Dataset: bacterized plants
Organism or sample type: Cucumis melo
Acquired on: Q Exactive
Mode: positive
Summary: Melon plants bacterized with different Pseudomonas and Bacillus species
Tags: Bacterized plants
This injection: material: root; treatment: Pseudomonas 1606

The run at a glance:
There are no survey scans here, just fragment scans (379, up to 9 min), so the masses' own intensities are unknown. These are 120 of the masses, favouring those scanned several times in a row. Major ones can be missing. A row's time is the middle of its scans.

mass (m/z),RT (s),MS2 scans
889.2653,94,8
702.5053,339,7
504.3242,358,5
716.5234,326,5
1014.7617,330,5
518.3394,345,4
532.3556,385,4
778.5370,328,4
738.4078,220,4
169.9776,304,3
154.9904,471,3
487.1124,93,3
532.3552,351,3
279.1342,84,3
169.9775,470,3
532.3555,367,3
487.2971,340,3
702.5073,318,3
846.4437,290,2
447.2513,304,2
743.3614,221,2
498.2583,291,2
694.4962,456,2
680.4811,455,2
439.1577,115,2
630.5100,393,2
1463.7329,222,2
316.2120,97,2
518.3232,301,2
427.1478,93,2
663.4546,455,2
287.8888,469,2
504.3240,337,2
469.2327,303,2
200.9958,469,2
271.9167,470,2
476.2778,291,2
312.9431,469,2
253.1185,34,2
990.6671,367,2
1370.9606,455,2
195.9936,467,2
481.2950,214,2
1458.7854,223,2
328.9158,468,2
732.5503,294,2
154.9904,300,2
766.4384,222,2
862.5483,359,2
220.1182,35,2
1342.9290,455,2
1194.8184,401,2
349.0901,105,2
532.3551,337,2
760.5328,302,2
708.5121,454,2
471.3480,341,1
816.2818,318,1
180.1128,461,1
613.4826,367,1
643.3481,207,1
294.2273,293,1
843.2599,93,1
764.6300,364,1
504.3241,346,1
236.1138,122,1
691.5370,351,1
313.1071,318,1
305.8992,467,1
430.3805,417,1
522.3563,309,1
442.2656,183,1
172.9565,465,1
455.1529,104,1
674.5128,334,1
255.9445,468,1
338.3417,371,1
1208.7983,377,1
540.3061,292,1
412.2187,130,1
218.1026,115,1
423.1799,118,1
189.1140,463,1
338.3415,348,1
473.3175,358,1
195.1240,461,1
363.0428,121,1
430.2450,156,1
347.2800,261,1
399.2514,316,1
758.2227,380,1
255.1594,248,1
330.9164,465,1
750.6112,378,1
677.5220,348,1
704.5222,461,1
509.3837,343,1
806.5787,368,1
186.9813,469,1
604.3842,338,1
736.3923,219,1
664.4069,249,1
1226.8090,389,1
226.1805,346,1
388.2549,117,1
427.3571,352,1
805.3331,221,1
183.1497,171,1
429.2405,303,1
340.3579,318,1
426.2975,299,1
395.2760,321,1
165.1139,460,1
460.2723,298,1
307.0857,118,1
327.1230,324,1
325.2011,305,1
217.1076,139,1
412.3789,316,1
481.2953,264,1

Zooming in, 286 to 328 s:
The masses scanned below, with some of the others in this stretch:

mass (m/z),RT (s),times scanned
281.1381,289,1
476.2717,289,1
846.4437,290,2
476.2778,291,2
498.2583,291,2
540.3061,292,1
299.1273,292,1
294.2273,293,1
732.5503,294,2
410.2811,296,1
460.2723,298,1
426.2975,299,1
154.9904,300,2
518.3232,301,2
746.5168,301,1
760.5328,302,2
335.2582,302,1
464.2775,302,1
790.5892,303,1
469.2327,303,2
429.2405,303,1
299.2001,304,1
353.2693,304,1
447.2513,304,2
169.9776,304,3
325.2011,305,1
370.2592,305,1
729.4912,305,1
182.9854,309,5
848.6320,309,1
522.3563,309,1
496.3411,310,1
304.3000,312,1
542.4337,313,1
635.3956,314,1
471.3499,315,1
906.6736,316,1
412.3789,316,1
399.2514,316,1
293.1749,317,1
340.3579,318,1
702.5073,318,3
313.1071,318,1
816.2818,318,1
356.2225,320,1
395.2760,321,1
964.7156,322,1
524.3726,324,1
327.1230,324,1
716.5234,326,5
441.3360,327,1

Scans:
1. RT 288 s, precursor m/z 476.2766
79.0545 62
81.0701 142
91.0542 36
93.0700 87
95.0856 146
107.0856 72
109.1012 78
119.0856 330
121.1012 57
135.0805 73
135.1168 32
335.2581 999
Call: lysophosphatidylethanolamine; LPE 18:3; C23H42NO7P; [M+H]+. The chain is known only by its carbons and double bonds.
Annotated peaks:
  79.0545 C6H7+
  81.0701 C6H9+
  93.0700 C7H9+
  95.0856 C7H11+
  107.0856 C8H11+
  109.1012 C8H13+
  119.0856 C9H11+
  121.1012 C9H13+
  135.0805 C9H11O+
  335.2581 C21H35O3+

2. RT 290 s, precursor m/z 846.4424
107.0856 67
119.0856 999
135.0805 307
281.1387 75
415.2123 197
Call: By mass alone: 135.0805 C9H11O+, 119.0856 C9H11+, 107.0856 C8H11+. No confident formula. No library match.

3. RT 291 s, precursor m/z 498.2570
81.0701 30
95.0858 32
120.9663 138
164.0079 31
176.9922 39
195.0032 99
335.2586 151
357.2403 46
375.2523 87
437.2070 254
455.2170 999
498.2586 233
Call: Elutes with scan 1, and together they fit one molecule, C23H42NO7P, as [M+H]+ there and [M+Na]+ here. A weak lead: LPE 18:3, C23H42NO7P, [M+Na]+. (p = 0.63).
Annotated peaks:
  195.0032 C3H9NaO6P+
  335.2586 C21H35O3+
  357.2403 C21H34NaO3+
  375.2523 C21H36NaO4+
  437.2070 C21H35NaO6P+ (loss of C2H7NO)
  455.2170 C21H37NaO7P+ (loss of C2H5N)
  498.2586 C23H42NNaO7P+ precursor

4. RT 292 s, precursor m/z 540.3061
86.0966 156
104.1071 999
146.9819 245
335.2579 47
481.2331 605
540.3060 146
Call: Likely formula C26H48NO7P ([M+Na]+, ion C26H48NNaO7P+). (p = 0.99).
Annotated peaks:
  86.0966 C5H12N+
  104.1071 C5H14NO+
  146.9819 C2H5NaO4P+
  335.2579 C21H35O3+
  481.2331 C23H39NaO7P+ (loss of C3H9N)
  540.3060 C26H48NNaO7P+ precursor

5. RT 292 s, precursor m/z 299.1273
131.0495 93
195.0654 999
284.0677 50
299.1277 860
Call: Likely formula C18H18O4 ([M+H]+, ion C18H19O4+). A better scan would help confirm this. (p = 0.84).
Annotated peaks:
  131.0495 C9H7O+
  195.0654 C10H11O4+
  299.1277 C18H19O4+ precursor

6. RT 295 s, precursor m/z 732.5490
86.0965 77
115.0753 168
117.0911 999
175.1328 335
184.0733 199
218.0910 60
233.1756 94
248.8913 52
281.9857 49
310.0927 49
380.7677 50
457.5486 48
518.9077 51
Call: [M+NH4]+ of C36H74O13, probably PPG (12), CC(O)COC(C)COC(C)COC(C)COC(C)COC(C)COC(C)COC(C)COC(C)COC(C)COC(C)COC(C)CO. (p = 0.85).
Annotated peaks:
  115.0753 C6H11O2+
  117.0911 C6H13O2+
  175.1328 C9H19O3+
  233.1756 C12H25O4+
Ranked candidates for C36H74O13 [M+NH4]+:
  85% PPG (12), CC(O)COC(C)COC(C)COC(C)COC(C)COC(C)COC(C)COC(C)COC(C)COC(C)COC(C)COC(C)CO
  15% not listed

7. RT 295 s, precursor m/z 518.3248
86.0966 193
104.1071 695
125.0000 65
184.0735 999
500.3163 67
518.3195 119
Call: Level 3: LPC 18:3 | C26H48NO7P | [M+H]+. The chain is known only by its carbons and double bonds.
Annotated peaks:
  86.0966 C5H12N+
  104.1071 C5H14NO+
  125.0000 C2H6O4P+
  184.0735 C5H15NO4P+
  500.3163 C26H47NO6P+ (loss of H2O)
  518.3195 C26H49NO7P+ precursor

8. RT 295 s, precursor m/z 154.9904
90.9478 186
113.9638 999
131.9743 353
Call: Likely inorganic or metal-containing ion. (p = 0.80)

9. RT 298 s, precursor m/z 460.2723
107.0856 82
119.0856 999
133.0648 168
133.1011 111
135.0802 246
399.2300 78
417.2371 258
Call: Best ion formula, uncertain: C26H38NO6+. A better scan would help confirm this. (p = 0.76).
Annotated peaks:
  107.0856 C8H11+
  119.0856 C9H11+
  133.0648 C9H9O+
  133.1011 C10H13+
  135.0802 C9H11O+

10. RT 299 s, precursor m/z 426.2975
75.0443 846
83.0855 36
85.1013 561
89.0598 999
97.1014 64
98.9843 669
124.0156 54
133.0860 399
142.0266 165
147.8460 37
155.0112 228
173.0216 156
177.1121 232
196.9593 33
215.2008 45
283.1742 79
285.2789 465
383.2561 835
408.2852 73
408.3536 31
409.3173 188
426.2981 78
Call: Probably LPE O-15:0, C20H44NO6P, as [M+H]+. (p = 0.85).
Annotated peaks:
  75.0443 C3H7O2+
  85.1013 C6H13+
  89.0598 C4H9O2+
  97.1014 C7H13+
  98.9843 H4O4P+
  124.0156 C2H7NO3P+
  133.0860 C6H13O3+
  142.0266 C2H9NO4P+
  155.0112 C3H8O5P+
  173.0216 C3H10O6P+
  215.2008 C13H27O2+
  285.2789 C18H37O2+
  383.2561 C18H40O6P+ (loss of C2H5N)
  426.2981 C20H45NO6P+ precursor

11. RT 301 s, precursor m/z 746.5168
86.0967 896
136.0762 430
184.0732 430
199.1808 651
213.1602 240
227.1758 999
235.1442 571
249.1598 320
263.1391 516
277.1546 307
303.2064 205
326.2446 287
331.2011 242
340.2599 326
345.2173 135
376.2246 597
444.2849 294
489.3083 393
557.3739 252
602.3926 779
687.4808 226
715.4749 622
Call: Losses from the precursor: CH5N to 715.4749. By mass alone: 136.0762 C8H10NO+, 86.0967 C5H12N+. Often a marker: 136.0762 (tyrosine immonium); isomers are possible. No confident formula. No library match.

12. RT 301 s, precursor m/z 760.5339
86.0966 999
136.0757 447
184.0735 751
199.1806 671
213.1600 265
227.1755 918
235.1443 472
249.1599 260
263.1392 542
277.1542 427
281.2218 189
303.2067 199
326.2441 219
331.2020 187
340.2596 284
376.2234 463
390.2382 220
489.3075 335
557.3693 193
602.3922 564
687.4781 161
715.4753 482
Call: Losses from the precursor: C2H7N to 715.4753. By mass alone: 86.0966 C5H12N+. No confident formula. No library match.

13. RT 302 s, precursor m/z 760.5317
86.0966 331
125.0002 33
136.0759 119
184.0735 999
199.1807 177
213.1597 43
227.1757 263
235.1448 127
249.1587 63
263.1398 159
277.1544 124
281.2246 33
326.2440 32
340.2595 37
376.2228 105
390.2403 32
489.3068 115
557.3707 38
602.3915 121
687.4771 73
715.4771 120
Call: Lipid: PC O-36:8 (C44H74NO7P, [M+H]+). Sum composition; the individual chains are not resolved.
Annotated peaks:
  86.0966 C5H12N+
  136.0759 C8H10NO+
  184.0735 C5H15NO4P+
  263.1398 C12H24O4P+
  687.4771 C41H68O6P+ (loss of C3H7NO)

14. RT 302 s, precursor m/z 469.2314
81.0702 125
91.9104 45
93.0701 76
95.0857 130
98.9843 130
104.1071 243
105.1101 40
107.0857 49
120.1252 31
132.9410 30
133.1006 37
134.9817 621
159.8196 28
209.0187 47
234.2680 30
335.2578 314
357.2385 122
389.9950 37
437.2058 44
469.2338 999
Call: Likely formula C22H39O7P ([M+Na]+, ion C22H39NaO7P+). (p = 0.96). Likely class: Glycerophospholipids.
Annotated peaks:
  81.0702 C6H9+
  93.0701 C7H9+
  95.0857 C7H11+
  107.0857 C8H11+
  133.1006 C10H13+
  134.9817 CH5NaO4P+
  209.0187 C4H11NaO6P+
  335.2578 C21H35O3+
  437.2058 C21H35NaO6P+ (loss of CH4O)
  469.2338 C22H39NaO7P+ precursor
Ranked candidates for C22H39O7P [M+Na]+:
  16% CCC=CCC=CCC=CCCCCCCCC(=O)OCC(O)COP(=O)(O)OC (in silico)
  3% CCC=CCC=CCC=CCCCCCCCC(=O)OC(CO)COP(=O)(O)OC (in silico)
  81% not listed

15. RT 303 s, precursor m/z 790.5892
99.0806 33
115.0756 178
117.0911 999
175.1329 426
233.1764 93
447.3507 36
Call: [M+NH4]+ of C39H80O14, probably CC(O)COC(C)COC(C)COC(C)COC(C)COC(C)COC(C)COC(C)COC(C)COC(C)COC(C)COC(C)COC(C)CO. (p = 0.76). Likely class: Organooxygen compounds.
Annotated peaks:
  115.0756 C6H11O2+
  117.0911 C6H13O2+
  175.1329 C9H19O3+
Ranked candidates for C39H80O14 [M+NH4]+:
  76% CC(O)COC(C)COC(C)COC(C)COC(C)COC(C)COC(C)COC(C)COC(C)COC(C)COC(C)COC(C)COC(C)CO
  24% not listed

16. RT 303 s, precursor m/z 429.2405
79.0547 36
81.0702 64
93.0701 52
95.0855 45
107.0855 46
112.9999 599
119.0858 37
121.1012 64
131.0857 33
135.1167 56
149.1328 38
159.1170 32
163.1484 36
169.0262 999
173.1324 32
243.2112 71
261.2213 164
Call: Best ion formula, uncertain: C22H38O6P+. This ion alone may not settle the call. (p = 0.75).
Annotated peaks:
  81.0702 C6H9+
  93.0701 C7H9+
  95.0855 C7H11+
  107.0855 C8H11+
  112.9999 CH6O4P+
  121.1012 C9H13+
  135.1167 C10H15+
  169.0262 C4H10O5P+
  243.2112 C18H27+
  261.2213 C18H29O+

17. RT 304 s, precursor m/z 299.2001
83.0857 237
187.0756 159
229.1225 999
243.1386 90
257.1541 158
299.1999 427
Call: Likely formula C20H26O2 ([M+H]+, ion C20H27O2+). (p = 0.72).
Annotated peaks:
  83.0857 C6H11+
  187.0756 C12H11O2+
  229.1225 C15H17O2+ (loss of C5H10)
  243.1386 C16H19O2+ (loss of C4H8)
  257.1541 C17H21O2+ (loss of C3H6)
  299.1999 C20H27O2+ precursor
Ranked candidates for C20H26O2 [M+H]+:
  21% CC(C)=CCCc1c(C)ccc2cc(C(C)C)c(O)c(O)c12
  18% Cc1ccc2cc(C(C)C)c(O)c3c2c1CCCC(C)(C)O3
  7% Cc1c2c(cc3cc(C(C)C)c(O)c(O)c13)C(C)(C)CCC2
  5% CC(C)c1cc2c(c3c1OCO3)C1(C)CCCC(C)(C)C1=C2
  4% CC(C)c1c(O)ccc2c1C(=O)C=C1C(C)(C)CCCC12C
  45% not listed

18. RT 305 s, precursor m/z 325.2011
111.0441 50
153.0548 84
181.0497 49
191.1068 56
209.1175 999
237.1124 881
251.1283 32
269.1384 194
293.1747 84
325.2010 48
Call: Likely formula C18H28O5 ([M+H]+, ion C18H29O5+). (p = 0.84).
Annotated peaks:
  111.0441 C6H7O2+
  153.0548 C8H9O3+
  181.0497 C9H9O4+
  191.1068 C12H15O2+
  209.1175 C12H17O3+
  237.1124 C13H17O4+ (loss of C5H12O)
  269.1384 C14H21O5+ (loss of C4H8)
  293.1747 C17H25O4+ (loss of CH4O)
  325.2010 C18H29O5+ precursor

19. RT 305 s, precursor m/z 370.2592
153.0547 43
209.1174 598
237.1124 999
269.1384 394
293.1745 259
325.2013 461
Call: Best ion formula, uncertain: C20H36NO5+. (p = 0.58).
Annotated peaks:
  153.0547 C8H9O3+
  209.1174 C12H17O3+
  269.1384 C14H21O5+
  293.1745 C17H25O4+
  325.2013 C18H29O5+ (loss of C2H7N)

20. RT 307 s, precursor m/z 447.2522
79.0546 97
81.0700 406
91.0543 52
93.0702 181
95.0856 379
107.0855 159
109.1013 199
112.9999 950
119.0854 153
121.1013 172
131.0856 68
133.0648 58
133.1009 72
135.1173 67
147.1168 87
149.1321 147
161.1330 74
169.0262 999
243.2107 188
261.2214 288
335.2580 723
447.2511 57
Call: Appears at about the same time as scan 14, and the two masses fit one molecule, C22H39O7P, as [M+Na]+ there and [M+H]+ here. The ion is then C22H40O7P+.
Annotated peaks:
  79.0546 C6H7+
  81.0700 C6H9+
  91.0543 C7H7+
  93.0702 C7H9+
  95.0856 C7H11+
  107.0855 C8H11+
  109.1013 C8H13+
  112.9999 CH6O4P+
  119.0854 C9H11+
  121.1013 C9H13+
  131.0856 C10H11+
  133.0648 C9H9O+
  133.1009 C10H13+
  135.1173 C10H15+
  147.1168 C11H15+
  149.1321 C11H17+
  161.1330 C12H17+
  169.0262 C4H10O5P+
  243.2107 C18H27+
  261.2214 C18H29O+
  335.2580 C21H35O3+
  447.2511 C22H40O7P+ precursor
Ranked candidates for C22H39O7P [M+H]+:
  11% CCC=CCC=CCC=CCCCCCCCC(=O)OCC(O)COP(=O)(O)OC (in silico)
  4% CCC=CCC=CCC=CCCCCCCCC(=O)OC(CO)COP(=O)(O)OC (in silico)
  85% not listed

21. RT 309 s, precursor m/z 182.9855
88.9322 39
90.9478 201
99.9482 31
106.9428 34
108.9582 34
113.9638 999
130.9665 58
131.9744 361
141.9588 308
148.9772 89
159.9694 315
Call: Likely inorganic or metal-containing ion. (p = 0.80)

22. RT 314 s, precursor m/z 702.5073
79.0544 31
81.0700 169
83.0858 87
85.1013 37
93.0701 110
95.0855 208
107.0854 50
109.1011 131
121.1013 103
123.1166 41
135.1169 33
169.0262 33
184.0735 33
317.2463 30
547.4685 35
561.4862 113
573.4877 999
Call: Ion formula C38H73NO8P+; adduct and structure open. (p = 0.99).
Annotated peaks:
  81.0700 C6H9+
  83.0858 C6H11+
  93.0701 C7H9+
  95.0855 C7H11+
  107.0854 C8H11+
  109.1011 C8H13+
  121.1013 C9H13+
  123.1166 C9H15+
  561.4862 C36H65O4+
  573.4877 C37H65O4+

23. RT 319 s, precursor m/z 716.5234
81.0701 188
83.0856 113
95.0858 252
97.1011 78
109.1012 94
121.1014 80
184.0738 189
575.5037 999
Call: Ion formula C39H75NO8P+; adduct and structure open. (p = 1.00). Likely class: Glycerophospholipids.
Annotated peaks:
  81.0701 C6H9+
  83.0856 C6H11+
  95.0858 C7H11+
  97.1011 C7H13+
  109.1012 C8H13+
  121.1014 C9H13+
  184.0738 C5H15NO4P+
  575.5037 C37H67O4+

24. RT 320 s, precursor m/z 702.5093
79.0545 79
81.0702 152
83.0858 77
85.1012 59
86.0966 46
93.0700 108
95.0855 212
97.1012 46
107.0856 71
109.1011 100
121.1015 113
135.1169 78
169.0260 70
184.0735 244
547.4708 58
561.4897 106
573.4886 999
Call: Ion formula C38H73NO8P+; adduct and structure open. (p = 0.99).
Annotated peaks:
  79.0545 C6H7+
  81.0702 C6H9+
  83.0858 C6H11+
  85.1012 C6H13+
  93.0700 C7H9+
  95.0855 C7H11+
  97.1012 C7H13+
  107.0856 C8H11+
  109.1011 C8H13+
  121.1015 C9H13+
  135.1169 C10H15+
  169.0260 C4H10O5P+
  184.0735 C5H15NO4P+
  547.4708 C35H63O4+
  561.4897 C36H65O4+
  573.4886 C37H65O4+

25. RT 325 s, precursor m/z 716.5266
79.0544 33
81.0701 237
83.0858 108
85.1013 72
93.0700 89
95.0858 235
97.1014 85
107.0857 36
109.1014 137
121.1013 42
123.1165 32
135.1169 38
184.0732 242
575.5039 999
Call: Ion formula C39H75NO8P+; adduct and structure open. (p = 1.00). Likely class: Glycerophospholipids.
Annotated peaks:
  81.0701 C6H9+
  83.0858 C6H11+
  85.1013 C6H13+
  93.0700 C7H9+
  95.0858 C7H11+
  97.1014 C7H13+
  109.1014 C8H13+
  121.1013 C9H13+
  184.0732 C5H15NO4P+
  575.5039 C37H67O4+

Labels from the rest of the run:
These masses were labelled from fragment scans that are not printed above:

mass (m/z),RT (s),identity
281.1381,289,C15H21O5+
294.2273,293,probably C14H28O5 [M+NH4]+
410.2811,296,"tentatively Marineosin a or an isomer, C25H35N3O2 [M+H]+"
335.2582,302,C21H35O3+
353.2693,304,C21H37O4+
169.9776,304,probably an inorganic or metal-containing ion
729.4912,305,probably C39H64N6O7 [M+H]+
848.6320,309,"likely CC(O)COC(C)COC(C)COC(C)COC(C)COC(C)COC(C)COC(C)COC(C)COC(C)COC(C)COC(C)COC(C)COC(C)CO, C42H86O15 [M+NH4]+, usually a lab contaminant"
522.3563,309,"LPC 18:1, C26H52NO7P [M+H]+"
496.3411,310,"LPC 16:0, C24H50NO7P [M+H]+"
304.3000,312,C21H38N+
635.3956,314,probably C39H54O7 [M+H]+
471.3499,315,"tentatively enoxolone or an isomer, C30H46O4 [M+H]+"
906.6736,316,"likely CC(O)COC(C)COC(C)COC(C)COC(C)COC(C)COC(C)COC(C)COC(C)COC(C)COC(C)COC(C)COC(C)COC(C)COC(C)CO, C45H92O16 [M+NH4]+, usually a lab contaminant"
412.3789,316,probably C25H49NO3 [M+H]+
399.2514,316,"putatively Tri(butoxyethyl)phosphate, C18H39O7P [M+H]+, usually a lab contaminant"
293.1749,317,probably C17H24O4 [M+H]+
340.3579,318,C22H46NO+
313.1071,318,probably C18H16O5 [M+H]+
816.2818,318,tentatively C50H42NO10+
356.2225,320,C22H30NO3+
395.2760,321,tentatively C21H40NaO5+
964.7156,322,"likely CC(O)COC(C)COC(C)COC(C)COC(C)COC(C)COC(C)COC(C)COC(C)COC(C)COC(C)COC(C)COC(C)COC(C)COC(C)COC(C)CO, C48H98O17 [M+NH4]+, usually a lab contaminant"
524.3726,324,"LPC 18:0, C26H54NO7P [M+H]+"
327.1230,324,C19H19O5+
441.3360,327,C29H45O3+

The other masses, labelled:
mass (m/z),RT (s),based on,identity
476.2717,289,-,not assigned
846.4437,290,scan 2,not assigned
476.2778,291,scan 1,"LPE 18:3, C23H42NO7P [M+H]+"
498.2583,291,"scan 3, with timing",probably [M+Na]+ of the molecule that gives 476.2778 (LPE 18:3)
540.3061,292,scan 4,probably C26H48NO7P [M+Na]+
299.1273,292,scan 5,probably C18H18O4 [M+H]+
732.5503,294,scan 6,"likely PPG (12), C36H74O13 [M+NH4]+, usually a lab contaminant"
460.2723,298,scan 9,tentatively C26H38NO6+
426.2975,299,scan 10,"likely LPE O-15:0, C20H44NO6P [M+H]+"
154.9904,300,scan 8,probably an inorganic or metal-containing ion
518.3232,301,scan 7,"LPC 18:3, C26H48NO7P [M+H]+"
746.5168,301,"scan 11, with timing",probably [M+NH4]+ of the molecule that gives 729.4912 (C39H64N6O7)
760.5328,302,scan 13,"PC O-36:8, C44H74NO7P [M+H]+"
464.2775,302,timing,probably [M+NH4]+ of the molecule that gives 447.2513 (C22H39O7P)
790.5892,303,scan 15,"likely CC(O)COC(C)COC(C)COC(C)COC(C)COC(C)COC(C)COC(C)COC(C)COC(C)COC(C)COC(C)COC(C)CO, C39H80O14 [M+NH4]+, usually a lab contaminant"
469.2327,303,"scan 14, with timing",probably [M+Na]+ of the molecule that gives 447.2513 (C22H39O7P)
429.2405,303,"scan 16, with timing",probably [M+H-H2O]+ of the molecule that gives 447.2513 (C22H39O7P)
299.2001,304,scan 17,probably C20H26O2 [M+H]+
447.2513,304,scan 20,probably C22H39O7P [M+H]+
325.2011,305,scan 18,probably C18H28O5 [M+H]+
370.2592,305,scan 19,tentatively C20H36NO5+
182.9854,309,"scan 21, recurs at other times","probably an inorganic or metal-containing ion (perhaps background, or a peak's tail)"
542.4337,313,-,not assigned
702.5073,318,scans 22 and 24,C38H73NO8P+
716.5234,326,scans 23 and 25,C39H75NO8P+

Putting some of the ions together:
- At 291 s, 2 masses probably come from one molecule, LPE 18:3 (C23H42NO7P): 476.2778 [M+H]+ and 498.2583 [M+Na]+.
- At 304 s, 4 masses probably come from one molecule, C22H39O7P: 447.2513 [M+H]+, 469.2327 [M+Na]+, 464.2775 [M+NH4]+ and 429.2405 [M+H-H2O]+.
- At 305 s, 2 masses probably come from one molecule, C39H64N6O7: 729.4912 [M+H]+ and 746.5168 [M+NH4]+.